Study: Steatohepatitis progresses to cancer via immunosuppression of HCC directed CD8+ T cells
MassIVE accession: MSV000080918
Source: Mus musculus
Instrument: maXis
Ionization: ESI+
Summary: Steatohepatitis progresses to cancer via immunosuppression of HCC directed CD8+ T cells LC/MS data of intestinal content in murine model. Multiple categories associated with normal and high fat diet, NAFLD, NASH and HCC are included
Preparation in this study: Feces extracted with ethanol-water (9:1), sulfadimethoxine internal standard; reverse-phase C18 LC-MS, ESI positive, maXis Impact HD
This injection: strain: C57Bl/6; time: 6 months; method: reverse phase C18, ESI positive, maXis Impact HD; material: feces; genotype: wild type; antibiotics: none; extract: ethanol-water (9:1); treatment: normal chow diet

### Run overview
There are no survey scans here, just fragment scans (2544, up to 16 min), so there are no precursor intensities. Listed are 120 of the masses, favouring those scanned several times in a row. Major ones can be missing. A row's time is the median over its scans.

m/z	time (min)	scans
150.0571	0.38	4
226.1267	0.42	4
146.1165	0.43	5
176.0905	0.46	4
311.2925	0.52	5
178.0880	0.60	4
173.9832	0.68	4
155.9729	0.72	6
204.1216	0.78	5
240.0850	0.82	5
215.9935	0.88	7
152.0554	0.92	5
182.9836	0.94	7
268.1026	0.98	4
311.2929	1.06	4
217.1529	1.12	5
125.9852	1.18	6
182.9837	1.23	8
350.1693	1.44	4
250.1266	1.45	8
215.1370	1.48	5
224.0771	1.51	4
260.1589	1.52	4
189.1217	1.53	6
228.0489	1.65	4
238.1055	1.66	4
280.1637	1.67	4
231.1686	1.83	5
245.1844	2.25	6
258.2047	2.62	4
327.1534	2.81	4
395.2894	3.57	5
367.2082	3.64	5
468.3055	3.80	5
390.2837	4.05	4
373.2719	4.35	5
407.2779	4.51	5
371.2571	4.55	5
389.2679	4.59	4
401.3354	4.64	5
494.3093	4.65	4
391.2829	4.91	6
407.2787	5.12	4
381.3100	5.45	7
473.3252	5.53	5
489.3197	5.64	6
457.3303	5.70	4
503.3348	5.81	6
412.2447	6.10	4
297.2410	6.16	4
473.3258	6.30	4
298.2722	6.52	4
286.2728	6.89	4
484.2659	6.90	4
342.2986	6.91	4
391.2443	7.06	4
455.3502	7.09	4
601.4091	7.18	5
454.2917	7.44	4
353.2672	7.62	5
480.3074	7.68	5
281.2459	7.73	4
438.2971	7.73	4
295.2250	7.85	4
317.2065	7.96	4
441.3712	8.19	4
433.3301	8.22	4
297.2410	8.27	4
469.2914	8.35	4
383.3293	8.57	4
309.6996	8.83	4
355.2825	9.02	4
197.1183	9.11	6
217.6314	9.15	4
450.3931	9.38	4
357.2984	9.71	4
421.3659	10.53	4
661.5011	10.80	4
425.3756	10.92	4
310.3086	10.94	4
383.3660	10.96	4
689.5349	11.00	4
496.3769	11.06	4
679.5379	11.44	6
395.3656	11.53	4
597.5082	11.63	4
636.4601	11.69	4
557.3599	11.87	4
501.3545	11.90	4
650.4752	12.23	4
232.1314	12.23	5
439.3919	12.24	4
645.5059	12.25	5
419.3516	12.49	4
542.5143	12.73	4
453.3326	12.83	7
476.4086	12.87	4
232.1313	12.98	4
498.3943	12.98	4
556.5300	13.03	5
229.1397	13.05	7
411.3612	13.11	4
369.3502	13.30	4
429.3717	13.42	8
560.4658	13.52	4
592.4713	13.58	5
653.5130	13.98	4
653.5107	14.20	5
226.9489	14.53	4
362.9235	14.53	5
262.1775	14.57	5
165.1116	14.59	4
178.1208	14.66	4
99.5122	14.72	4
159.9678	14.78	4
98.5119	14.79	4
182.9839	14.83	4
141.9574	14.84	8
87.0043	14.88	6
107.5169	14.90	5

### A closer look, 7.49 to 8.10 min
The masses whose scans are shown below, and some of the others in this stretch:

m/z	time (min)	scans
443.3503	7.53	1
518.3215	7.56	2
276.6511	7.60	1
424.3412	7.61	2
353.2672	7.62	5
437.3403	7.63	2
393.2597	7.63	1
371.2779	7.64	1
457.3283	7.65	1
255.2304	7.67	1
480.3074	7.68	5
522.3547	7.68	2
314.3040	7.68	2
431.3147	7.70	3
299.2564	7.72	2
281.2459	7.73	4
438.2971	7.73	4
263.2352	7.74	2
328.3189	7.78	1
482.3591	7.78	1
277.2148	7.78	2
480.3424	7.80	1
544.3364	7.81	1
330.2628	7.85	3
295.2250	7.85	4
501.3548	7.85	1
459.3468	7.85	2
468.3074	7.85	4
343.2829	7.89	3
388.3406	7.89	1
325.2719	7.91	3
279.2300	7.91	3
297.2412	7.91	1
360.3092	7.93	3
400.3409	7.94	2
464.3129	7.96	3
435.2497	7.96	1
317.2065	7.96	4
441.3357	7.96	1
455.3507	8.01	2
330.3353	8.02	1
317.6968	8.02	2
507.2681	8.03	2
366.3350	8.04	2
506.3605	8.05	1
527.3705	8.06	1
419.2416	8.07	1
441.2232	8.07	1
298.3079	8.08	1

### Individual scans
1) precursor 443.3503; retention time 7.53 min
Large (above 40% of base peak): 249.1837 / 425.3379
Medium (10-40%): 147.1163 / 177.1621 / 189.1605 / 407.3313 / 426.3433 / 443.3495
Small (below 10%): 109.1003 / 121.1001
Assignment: Ion formula C29H47O3+; adduct and structure open. Estimated probability 1.00.
Annotated peaks: 109.1003 C8H13+; 121.1001 C9H13+; 147.1163 C11H15+; 177.1621 C13H21+; 249.1837 C16H25O2+; 425.3379 C29H45O2+ (loss of H2O); 443.3495 C29H47O3+ (precursor)

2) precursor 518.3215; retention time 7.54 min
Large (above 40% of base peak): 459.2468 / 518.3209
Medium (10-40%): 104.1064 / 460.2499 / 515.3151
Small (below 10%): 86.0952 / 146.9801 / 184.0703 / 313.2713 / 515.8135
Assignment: C24H50NO7P, [M+Na]+: LPC 16:0 or an isomer (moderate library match). Branching and the place of the chain on the backbone are not determined.
Annotated peaks: 86.0952 C5H12N+; 104.1064 C5H14NO+; 146.9801 C2H5NaO4P+; 313.2713 C19H37O3+; 459.2468 C21H41NaO7P+ (loss of C3H9N); 518.3209 C24H50NNaO7P+ (precursor)

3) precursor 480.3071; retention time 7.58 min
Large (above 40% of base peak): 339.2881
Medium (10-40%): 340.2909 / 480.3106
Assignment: Level 3: LPE 18:1 | C23H46NO7P | [M+H]+. The chain is known only by its carbons and double bonds.
Annotated peaks: 339.2881 C21H39O3+; 480.3106 C23H47NO7P+ (precursor)

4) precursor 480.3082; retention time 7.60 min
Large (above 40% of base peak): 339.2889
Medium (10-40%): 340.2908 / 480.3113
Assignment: LPE 18:1, C23H46NO7P, [M+H]+; lysophosphatidylethanolamine by its class-specific fragments. Double-bond position and branching are not determined.
Annotated peaks: 339.2889 C21H39O3+

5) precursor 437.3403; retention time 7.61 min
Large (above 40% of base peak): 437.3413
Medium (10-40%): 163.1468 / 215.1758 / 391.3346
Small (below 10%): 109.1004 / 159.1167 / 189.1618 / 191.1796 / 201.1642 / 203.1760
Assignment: Ion formula C30H45O2+; adduct and structure open. Estimated probability 1.00. Likely class: Prenol lipids.
Annotated peaks: 109.1004 C8H13+; 159.1167 C12H15+; 163.1468 C12H19+; 189.1618 C14H21+; 191.1796 C14H23+; 391.3346 C29H43+ (loss of CH2O2); 437.3413 C30H45O2+ (precursor)

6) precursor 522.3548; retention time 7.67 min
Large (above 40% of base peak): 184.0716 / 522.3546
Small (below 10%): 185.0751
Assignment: Ion formula C26H53NO7P+; adduct and structure open. Estimated probability 1.00. Likely class: Glycerophospholipids.
Annotated peaks: 184.0716 C5H15NO4P+; 522.3546 C26H53NO7P+ (precursor)

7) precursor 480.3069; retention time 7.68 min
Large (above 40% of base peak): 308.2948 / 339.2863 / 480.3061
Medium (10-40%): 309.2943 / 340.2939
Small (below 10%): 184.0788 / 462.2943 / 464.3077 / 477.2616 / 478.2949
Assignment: Ion formula C23H47NO7P+; adduct and structure open. Estimated probability 1.00. Likely class: Glycerophospholipids.
Annotated peaks: 308.2948 C20H38NO+; 339.2863 C21H39O3+; 462.2943 C23H45NO6P+ (loss of H2O); 480.3061 C23H47NO7P+ (precursor)

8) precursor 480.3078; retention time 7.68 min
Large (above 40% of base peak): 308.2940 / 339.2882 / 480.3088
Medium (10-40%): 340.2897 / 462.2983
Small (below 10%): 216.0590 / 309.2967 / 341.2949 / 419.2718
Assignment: Lipid: LPE 18:1 (C23H46NO7P, [M+H]+). The chain is known only by its carbons and double bonds.
Annotated peaks: 308.2940 C20H38NO+; 339.2882 C21H39O3+; 462.2983 C23H45NO6P+ (loss of H2O); 480.3088 C23H47NO7P+ (precursor)

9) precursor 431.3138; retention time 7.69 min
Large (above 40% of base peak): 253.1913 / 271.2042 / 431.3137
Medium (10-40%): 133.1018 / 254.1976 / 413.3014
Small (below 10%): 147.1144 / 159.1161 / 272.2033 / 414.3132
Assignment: Likely formula C27H42O4 ([M+H]+, ion C27H43O4+). Estimated probability 0.95. Likely class: Steroids and steroid derivatives.
Annotated peaks: 159.1161 C12H15+; 271.2042 C19H27O+; 413.3014 C27H41O3+ (loss of H2O); 414.3132 C27H42O3+•; 431.3137 C27H43O4+ (precursor)

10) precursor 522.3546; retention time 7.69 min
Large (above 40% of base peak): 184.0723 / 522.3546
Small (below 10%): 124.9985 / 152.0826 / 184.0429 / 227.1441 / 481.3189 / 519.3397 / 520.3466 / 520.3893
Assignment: Ion formula C26H53NO7P+; adduct and structure open. Estimated probability 0.99. Likely class: Glycerophospholipids.
Annotated peaks: 124.9985 C2H6O4P+; 184.0723 C5H15NO4P+; 522.3546 C26H53NO7P+ (precursor)

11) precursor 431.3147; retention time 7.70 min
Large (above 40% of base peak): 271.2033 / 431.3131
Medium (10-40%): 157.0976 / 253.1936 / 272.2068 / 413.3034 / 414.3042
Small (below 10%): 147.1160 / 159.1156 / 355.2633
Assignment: Likely formula C27H42O4 ([M+H]+, ion C27H43O4+). Estimated probability 0.96. Likely class: Steroids and steroid derivatives.
Annotated peaks: 147.1160 C11H15+; 159.1156 C12H15+; 253.1936 C19H25+; 271.2033 C19H27O+; 355.2633 C24H35O2+ (loss of C3H8O2); 413.3034 C27H41O3+ (loss of H2O); 431.3131 C27H43O4+ (precursor)

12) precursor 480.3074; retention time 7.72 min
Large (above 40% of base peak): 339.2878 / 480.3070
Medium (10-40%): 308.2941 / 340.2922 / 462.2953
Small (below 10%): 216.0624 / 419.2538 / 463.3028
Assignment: Fragments are those of a lysophosphatidylethanolamine. Mass fits LPE 18:1, C23H46NO7P, as [M+H]+. Double-bond position and branching are not determined.
Annotated peaks: 308.2941 C20H38NO+; 339.2878 C21H39O3+; 419.2538 C21H40O6P+ (loss of C2H7NO); 462.2953 C23H45NO6P+ (loss of H2O); 480.3070 C23H47NO7P+ (precursor)

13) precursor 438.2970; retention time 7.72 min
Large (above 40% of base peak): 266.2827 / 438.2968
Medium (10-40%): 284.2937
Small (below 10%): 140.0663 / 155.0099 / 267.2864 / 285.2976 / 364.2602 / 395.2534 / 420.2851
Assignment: Level 3: C21H44NO6P | [M+H]+ | LPE O-16:1 or isomer. The chain is known only by its carbons and double bonds. Compound class: ether lysophosphatidylethanolamine.
Annotated peaks: 155.0099 C3H8O5P+; 266.2827 C18H36N+; 284.2937 C18H38NO+; 364.2602 C18H39NO4P+ (loss of C3H6O2); 420.2851 C21H43NO5P+ (loss of H2O); 438.2968 C21H45NO6P+ (precursor)

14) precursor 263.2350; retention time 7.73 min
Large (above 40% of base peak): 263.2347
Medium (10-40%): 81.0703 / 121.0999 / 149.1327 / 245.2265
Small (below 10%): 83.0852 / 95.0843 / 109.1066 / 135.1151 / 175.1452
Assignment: Ion formula C18H31O+; adduct and structure open. Estimated probability 0.98.
Annotated peaks: 81.0703 C6H9+; 83.0852 C6H11+; 95.0843 C7H11+; 121.0999 C9H13+; 135.1151 C10H15+; 149.1327 C11H17+; 245.2265 C18H29+ (loss of H2O); 263.2347 C18H31O+ (precursor)

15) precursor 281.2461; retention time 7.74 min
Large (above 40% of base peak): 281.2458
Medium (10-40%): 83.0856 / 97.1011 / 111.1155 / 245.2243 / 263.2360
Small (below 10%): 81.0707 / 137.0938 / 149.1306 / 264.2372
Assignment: Likely formula C18H32O2 ([M+H]+, ion C18H33O2+). Estimated probability 0.82. Likely class: Fatty Acyls.
Annotated peaks: 83.0856 C6H11+; 97.1011 C7H13+; 111.1155 C8H15+; 149.1306 C11H17+; 245.2243 C18H29+ (loss of 2 H2O); 263.2360 C18H31O+ (loss of H2O); 281.2458 C18H33O2+ (precursor)

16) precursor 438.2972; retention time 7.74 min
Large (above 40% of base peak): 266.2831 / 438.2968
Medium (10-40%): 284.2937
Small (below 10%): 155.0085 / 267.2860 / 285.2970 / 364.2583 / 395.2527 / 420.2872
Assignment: Tentative: LPE O-16:1 (C21H44NO6P, [M+H]+). The chain is known only by its carbons and double bonds.
Annotated peaks: 155.0085 C3H8O5P+; 266.2831 C18H36N+; 284.2937 C18H38NO+; 364.2583 C18H39NO4P+ (loss of C3H6O2); 420.2872 C21H43NO5P+ (loss of H2O); 438.2968 C21H45NO6P+ (precursor)

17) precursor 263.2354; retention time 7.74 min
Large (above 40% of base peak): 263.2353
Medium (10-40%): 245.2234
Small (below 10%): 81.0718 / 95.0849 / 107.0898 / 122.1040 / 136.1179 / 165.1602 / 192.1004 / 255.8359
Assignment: Appears at about the same time as scan 15, and the two masses fit one molecule, C18H32O2, as [M+H]+ there and [M+H-H2O]+ here. The ion is then C18H31O+.

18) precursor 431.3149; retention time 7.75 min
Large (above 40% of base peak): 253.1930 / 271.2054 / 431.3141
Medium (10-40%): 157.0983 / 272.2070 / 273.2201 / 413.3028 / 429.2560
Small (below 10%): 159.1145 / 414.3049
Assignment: Likely formula C27H42O4 ([M+H]+, ion C27H43O4+). Estimated probability 0.93.
Annotated peaks: 159.1145 C12H15+; 253.1930 C19H25+; 271.2054 C19H27O+; 273.2201 C19H29O+; 413.3028 C27H41O3+ (loss of H2O); 431.3141 C27H43O4+ (precursor)

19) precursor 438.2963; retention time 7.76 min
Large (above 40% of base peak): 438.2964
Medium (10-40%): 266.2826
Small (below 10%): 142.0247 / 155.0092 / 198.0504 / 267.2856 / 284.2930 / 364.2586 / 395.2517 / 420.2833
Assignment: [M+H]+ of C21H44NO6P. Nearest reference: LPE O-16:1; the fit is partial. The chain is known only by its carbons and double bonds.
Annotated peaks: 142.0247 C2H9NO4P+; 155.0092 C3H8O5P+; 198.0504 C5H13NO5P+; 266.2826 C18H36N+; 284.2930 C18H38NO+; 364.2586 C18H39NO4P+ (loss of C3H6O2); 420.2833 C21H43NO5P+ (loss of H2O); 438.2964 C21H45NO6P+ (precursor)

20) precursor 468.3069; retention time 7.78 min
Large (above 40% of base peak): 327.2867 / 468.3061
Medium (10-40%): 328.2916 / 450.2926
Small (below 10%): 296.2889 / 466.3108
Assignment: Level 3: LPE 17:0 | C22H46NO7P | [M+H]+.
Annotated peaks: 327.2867 C20H39O3+; 450.2926 C22H45NO6P+ (loss of H2O); 468.3061 C22H47NO7P+ (precursor)

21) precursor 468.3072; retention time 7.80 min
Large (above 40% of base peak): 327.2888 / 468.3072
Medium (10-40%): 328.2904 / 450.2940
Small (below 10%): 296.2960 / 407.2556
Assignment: Fragments are those of a lysophosphatidylethanolamine. Mass fits LPE 17:0, C22H46NO7P, as [M+H]+. The spectrum gives chain length, not branching or attachment site.
Annotated peaks: 327.2888 C20H39O3+; 407.2556 C20H40O6P+ (loss of C2H7NO); 450.2940 C22H45NO6P+ (loss of H2O); 468.3072 C22H47NO7P+ (precursor)

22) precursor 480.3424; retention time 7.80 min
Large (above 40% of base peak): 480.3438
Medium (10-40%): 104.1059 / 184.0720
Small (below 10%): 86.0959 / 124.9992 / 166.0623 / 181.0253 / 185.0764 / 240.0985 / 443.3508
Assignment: Likely formula C24H50NO6P ([M+H]+, ion C24H51NO6P+). Estimated probability 0.98. Likely class: Glycerophospholipids.
Annotated peaks: 86.0959 C5H12N+; 104.1059 C5H14NO+; 124.9992 C2H6O4P+; 166.0623 C5H13NO3P+; 181.0253 C5H10O5P+; 184.0720 C5H15NO4P+; 480.3438 C24H51NO6P+ (precursor)

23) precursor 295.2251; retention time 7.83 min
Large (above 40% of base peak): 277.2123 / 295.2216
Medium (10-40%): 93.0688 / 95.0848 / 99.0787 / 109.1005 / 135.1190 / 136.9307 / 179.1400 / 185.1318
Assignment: Likely formula C18H30O3 ([M+H]+, ion C18H31O3+). Estimated probability 0.90.
Annotated peaks: 93.0688 C7H9+; 95.0848 C7H11+; 99.0787 C6H11O+; 109.1005 C8H13+; 277.2123 C18H29O2+ (loss of H2O); 295.2216 C18H31O3+ (precursor)

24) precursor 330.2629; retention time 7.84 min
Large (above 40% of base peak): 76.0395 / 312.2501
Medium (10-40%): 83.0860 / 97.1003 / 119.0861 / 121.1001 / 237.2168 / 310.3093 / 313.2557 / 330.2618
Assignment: Tentatively 3-hydroxyhexadecanoyl glycine, CCCCCCCCCCCCCC(O)CC(=O)NCC(=O)O or a related isomer (C18H35NO4, [M+H]+). This scan alone may not settle the call. Estimated probability 0.52.
Candidates for C18H35NO4 [M+H]+, with the chance of each: 0.19 3-hydroxyhexadecanoyl glycine, CCCCCCCCCCCCCC(O)CC(=O)NCC(=O)O; 0.81 something else
Annotated peaks: 76.0395 C2H6NO2+; 83.0860 C6H11+; 97.1003 C7H13+; 121.1001 C9H13+; 312.2501 C18H34NO3+ (loss of H2O); 330.2618 C18H36NO4+ (precursor)

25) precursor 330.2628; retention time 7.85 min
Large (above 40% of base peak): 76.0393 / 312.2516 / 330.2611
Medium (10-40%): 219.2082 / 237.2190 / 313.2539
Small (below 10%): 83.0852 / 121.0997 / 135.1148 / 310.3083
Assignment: Formula C18H35NO4, ion [M+H]+. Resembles 3-hydroxyhexadecanoyl glycine (CCCCCCCCCCCCCC(O)CC(=O)NCC(=O)O) but not peak for peak; possibly an isomer. Chain isomers are possible.
Annotated peaks: 76.0393 C2H6NO2+; 83.0852 C6H11+; 121.0997 C9H13+; 135.1148 C10H15+; 219.2082 C16H27+; 237.2190 C16H29O+ (loss of C2H7NO3); 312.2516 C18H34NO3+ (loss of H2O); 330.2611 C18H36NO4+ (precursor)

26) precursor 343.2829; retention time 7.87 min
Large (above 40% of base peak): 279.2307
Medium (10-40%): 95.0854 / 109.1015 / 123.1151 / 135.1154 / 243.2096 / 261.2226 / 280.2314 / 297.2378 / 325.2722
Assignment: Ion formula C20H39O4+; adduct and structure open. Estimated probability 1.00. Likely class: Fatty Acyls.
Annotated peaks: 95.0854 C7H11+; 109.1015 C8H13+; 123.1151 C9H15+; 135.1154 C10H15+; 243.2096 C18H27+; 279.2307 C18H31O2+; 325.2722 C20H37O3+ (loss of H2O)

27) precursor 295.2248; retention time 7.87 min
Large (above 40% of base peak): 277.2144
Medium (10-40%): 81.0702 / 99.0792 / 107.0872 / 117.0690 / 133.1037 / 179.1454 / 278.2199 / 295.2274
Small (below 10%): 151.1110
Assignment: Ion formula C18H31O3+; adduct and structure open. Estimated probability 1.00.
Annotated peaks: 81.0702 C6H9+; 99.0792 C6H11O+; 117.0690 C9H9+; 151.1110 C10H15O+; 277.2144 C18H29O2+ (loss of H2O); 295.2274 C18H31O3+ (precursor)

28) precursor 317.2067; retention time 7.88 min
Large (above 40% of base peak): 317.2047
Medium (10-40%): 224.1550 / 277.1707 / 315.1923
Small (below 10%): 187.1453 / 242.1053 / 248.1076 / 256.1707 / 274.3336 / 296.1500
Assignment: Ion formula C18H30NaO3+; adduct and structure open. Another ion of the same compound would help confirm this.

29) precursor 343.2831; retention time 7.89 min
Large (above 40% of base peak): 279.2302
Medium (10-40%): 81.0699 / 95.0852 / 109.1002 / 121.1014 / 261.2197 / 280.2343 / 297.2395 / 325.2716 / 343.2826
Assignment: Ion formula C20H39O4+; adduct and structure open. Estimated probability 1.00. Likely class: Fatty Acyls.
Annotated peaks: 81.0699 C6H9+; 95.0852 C7H11+; 109.1002 C8H13+; 121.1014 C9H13+; 261.2197 C18H29O+; 279.2302 C18H31O2+; 297.2395 C18H33O3+ (loss of C2H6O); 325.2716 C20H37O3+ (loss of H2O); 343.2826 C20H39O4+ (precursor)

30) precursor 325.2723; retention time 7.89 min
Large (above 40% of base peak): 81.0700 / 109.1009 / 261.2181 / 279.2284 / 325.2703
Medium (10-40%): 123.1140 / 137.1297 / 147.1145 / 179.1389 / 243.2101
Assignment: Ion formula C20H37O3+; adduct and structure open. Estimated probability 0.99. Likely class: Fatty Acyls.
Annotated peaks: 81.0700 C6H9+; 109.1009 C8H13+; 243.2101 C18H27+; 261.2181 C18H29O+; 279.2284 C18H31O2+ (loss of C2H6O); 325.2703 C20H37O3+ (precursor)

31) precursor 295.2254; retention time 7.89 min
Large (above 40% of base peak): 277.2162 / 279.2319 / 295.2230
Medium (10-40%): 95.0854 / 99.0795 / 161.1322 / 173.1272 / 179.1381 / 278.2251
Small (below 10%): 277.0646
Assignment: Ion formula C18H31O3+; adduct and structure open. Estimated probability 1.00.
Annotated peaks: 95.0854 C7H11+; 99.0795 C6H11O+; 161.1322 C12H17+; 277.2162 C18H29O2+ (loss of H2O); 295.2230 C18H31O3+ (precursor)

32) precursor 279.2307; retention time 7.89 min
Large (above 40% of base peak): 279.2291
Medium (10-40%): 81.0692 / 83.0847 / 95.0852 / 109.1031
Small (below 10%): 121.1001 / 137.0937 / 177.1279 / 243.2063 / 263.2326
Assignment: Fragments with one fitting formula: 121.1001 C9H13+, 95.0852 C7H11+, 83.0847 C6H11+, 81.0692 C6H9+.

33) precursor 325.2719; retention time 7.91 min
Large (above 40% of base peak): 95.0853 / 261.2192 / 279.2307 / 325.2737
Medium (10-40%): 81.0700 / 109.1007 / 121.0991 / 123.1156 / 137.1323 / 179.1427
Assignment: Level 3: related to FA 18:3 ethyl ester, with +H2O (+18.0106 Da). Ion formula C20H37O3+. The link is tentative.
Annotated peaks: 81.0700 C6H9+; 95.0853 C7H11+; 109.1007 C8H13+; 121.0991 C9H13+; 123.1156 C9H15+; 137.1323 C10H17+; 179.1427 C12H19O+; 261.2192 C18H29O+; 279.2307 C18H31O2+ (loss of C2H6O); 325.2737 C20H37O3+ (precursor)

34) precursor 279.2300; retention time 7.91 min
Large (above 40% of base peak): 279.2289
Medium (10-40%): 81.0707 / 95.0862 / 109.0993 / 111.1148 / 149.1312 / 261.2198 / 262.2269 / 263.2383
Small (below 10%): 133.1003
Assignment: Ion formula C18H31O2+; adduct and structure open.

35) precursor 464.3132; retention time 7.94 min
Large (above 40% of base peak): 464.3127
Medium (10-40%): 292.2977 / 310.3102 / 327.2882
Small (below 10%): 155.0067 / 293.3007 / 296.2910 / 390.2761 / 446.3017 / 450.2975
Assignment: A weak lead: LPE O-18:2, C23H46NO6P, [M+H]+. Estimated probability 0.55.
Annotated peaks: 292.2977 C20H38N+; 296.2910 C19H38NO+; 310.3102 C20H40NO+; 327.2882 C20H39O3+; 390.2761 C20H41NO4P+ (loss of C3H6O2); 446.3017 C23H45NO5P+ (loss of H2O); 450.2975 C22H45NO6P+ (loss of CH2); 464.3127 C23H47NO6P+ (precursor)

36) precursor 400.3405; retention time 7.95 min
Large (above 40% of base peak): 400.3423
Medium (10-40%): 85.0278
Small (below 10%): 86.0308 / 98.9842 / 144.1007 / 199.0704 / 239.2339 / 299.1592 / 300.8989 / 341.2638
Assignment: Level 3: CAR 16:0 | C23H45NO4 | [M+H]+. Branching and the place of the chain on the backbone are not determined.
Annotated peaks: 85.0278 C4H5O2+; 144.1007 C7H14NO2+; 239.2339 C16H31O+; 341.2638 C20H37O4+ (loss of C3H9N); 400.3423 C23H46NO4+ (precursor)

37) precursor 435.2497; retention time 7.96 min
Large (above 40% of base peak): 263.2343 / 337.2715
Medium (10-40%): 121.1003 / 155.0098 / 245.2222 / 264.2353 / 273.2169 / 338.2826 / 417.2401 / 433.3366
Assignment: A weak lead: LPA 18:2, C21H39O7P, [M+H]+. Estimated probability 0.50.
Annotated peaks: 121.1003 C9H13+; 155.0098 C3H8O5P+; 263.2343 C18H31O+; 337.2715 C21H37O3+ (loss of H3PO4); 417.2401 C21H38O6P+ (loss of H2O)

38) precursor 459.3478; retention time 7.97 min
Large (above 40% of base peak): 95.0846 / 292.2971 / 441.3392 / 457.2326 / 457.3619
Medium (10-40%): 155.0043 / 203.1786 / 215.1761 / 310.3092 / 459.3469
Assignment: Tentative composition C29H47O4+. This scan alone may not settle the call.

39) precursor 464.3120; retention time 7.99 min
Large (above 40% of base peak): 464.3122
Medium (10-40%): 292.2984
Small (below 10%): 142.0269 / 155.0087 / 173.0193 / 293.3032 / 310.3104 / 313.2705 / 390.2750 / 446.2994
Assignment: Likely formula C23H46NO6P ([M+H]+, ion C23H47NO6P+). Estimated probability 0.96. Likely class: Glycerophospholipids.
Candidates for C23H46NO6P [M+H]+, with the chance of each: 0.14 CCCCCC=CCC=CCCCCCCCCNCCOP(=O)(O)OCC(O)CO (in silico); 0.86 something else
Annotated peaks: 155.0087 C3H8O5P+; 173.0193 C3H10O6P+; 292.2984 C20H38N+; 310.3104 C20H40NO+; 313.2705 C19H37O3+; 390.2750 C20H41NO4P+ (loss of C3H6O2); 446.2994 C23H45NO5P+ (loss of H2O); 464.3122 C23H47NO6P+ (precursor)

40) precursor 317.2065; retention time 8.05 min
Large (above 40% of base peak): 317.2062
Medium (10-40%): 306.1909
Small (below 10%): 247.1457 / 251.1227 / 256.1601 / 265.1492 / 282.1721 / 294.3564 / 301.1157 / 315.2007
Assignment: Ion formula C18H30NaO3+; adduct and structure open. Another ion of the same compound would help confirm this.

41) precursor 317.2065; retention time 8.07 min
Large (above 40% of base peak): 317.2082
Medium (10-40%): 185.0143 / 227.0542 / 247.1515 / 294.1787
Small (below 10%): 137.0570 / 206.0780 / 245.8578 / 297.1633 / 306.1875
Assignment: Tentative composition C18H30NaO3+. Another ion of the same compound would help confirm this.

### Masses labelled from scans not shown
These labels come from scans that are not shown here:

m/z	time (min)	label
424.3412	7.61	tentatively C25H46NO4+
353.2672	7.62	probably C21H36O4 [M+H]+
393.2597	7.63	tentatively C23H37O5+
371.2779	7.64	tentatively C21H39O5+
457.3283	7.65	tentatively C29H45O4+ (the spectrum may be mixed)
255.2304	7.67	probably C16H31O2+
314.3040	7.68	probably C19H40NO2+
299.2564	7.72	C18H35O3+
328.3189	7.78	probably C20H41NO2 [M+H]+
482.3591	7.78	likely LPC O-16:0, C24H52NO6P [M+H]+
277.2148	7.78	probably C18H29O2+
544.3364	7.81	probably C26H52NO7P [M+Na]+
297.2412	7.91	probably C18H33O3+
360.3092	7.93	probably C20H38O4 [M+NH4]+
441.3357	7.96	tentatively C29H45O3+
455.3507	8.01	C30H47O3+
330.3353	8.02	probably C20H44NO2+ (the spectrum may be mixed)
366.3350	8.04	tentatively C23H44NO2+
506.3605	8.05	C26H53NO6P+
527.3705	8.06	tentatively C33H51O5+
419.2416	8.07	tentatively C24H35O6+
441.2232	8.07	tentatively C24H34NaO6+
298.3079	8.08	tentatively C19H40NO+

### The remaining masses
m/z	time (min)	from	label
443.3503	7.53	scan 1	C29H47O3+
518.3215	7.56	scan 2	tentatively LPC 16:0 or an isomer, C24H50NO7P [M+Na]+
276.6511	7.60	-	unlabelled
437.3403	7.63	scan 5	C30H45O2+
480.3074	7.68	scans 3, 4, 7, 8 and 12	LPE 18:1, C23H46NO7P [M+H]+
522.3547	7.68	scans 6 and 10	C26H53NO7P+
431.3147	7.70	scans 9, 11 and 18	probably C27H42O4 [M+H]+
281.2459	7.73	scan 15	probably C18H32O2 [M+H]+
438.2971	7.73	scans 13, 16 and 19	tentatively LPE O-16:1 or an isomer, C21H44NO6P [M+H]+
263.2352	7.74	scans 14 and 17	C18H31O+
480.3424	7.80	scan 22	probably C24H50NO6P [M+H]+
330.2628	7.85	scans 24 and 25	tentatively 3-hydroxyhexadecanoyl glycine or an isomer, C18H35NO4 [M+H]+
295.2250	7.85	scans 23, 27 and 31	probably C18H30O3 [M+H]+
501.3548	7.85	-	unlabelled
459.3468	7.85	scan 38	tentatively C29H47O4+
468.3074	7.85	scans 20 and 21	LPE 17:0, C22H46NO7P [M+H]+
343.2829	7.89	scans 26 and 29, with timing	probably [M+H]+ of the molecule that gives 360.3092 (C20H38O4)
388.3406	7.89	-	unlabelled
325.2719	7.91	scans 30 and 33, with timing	probably [M+H-H2O]+ of the molecule that gives 360.3092 (C20H38O4)
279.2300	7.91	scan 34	probably C18H31O2+
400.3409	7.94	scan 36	CAR 16:0, C23H45NO4 [M+H]+
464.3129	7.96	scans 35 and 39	tentatively LPE O-18:2, C23H46NO6P [M+H]+
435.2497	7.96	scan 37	tentatively LPA 18:2, C21H39O7P [M+H]+
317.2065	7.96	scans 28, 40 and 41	probably C18H30NaO3+
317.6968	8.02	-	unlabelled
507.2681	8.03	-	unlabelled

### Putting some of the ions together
- At 7.93 min, 3 masses probably come from one molecule, C20H38O4: 360.3092 [M+NH4]+, 343.2829 [M+H]+ and 325.2719 [M+H-H2O]+.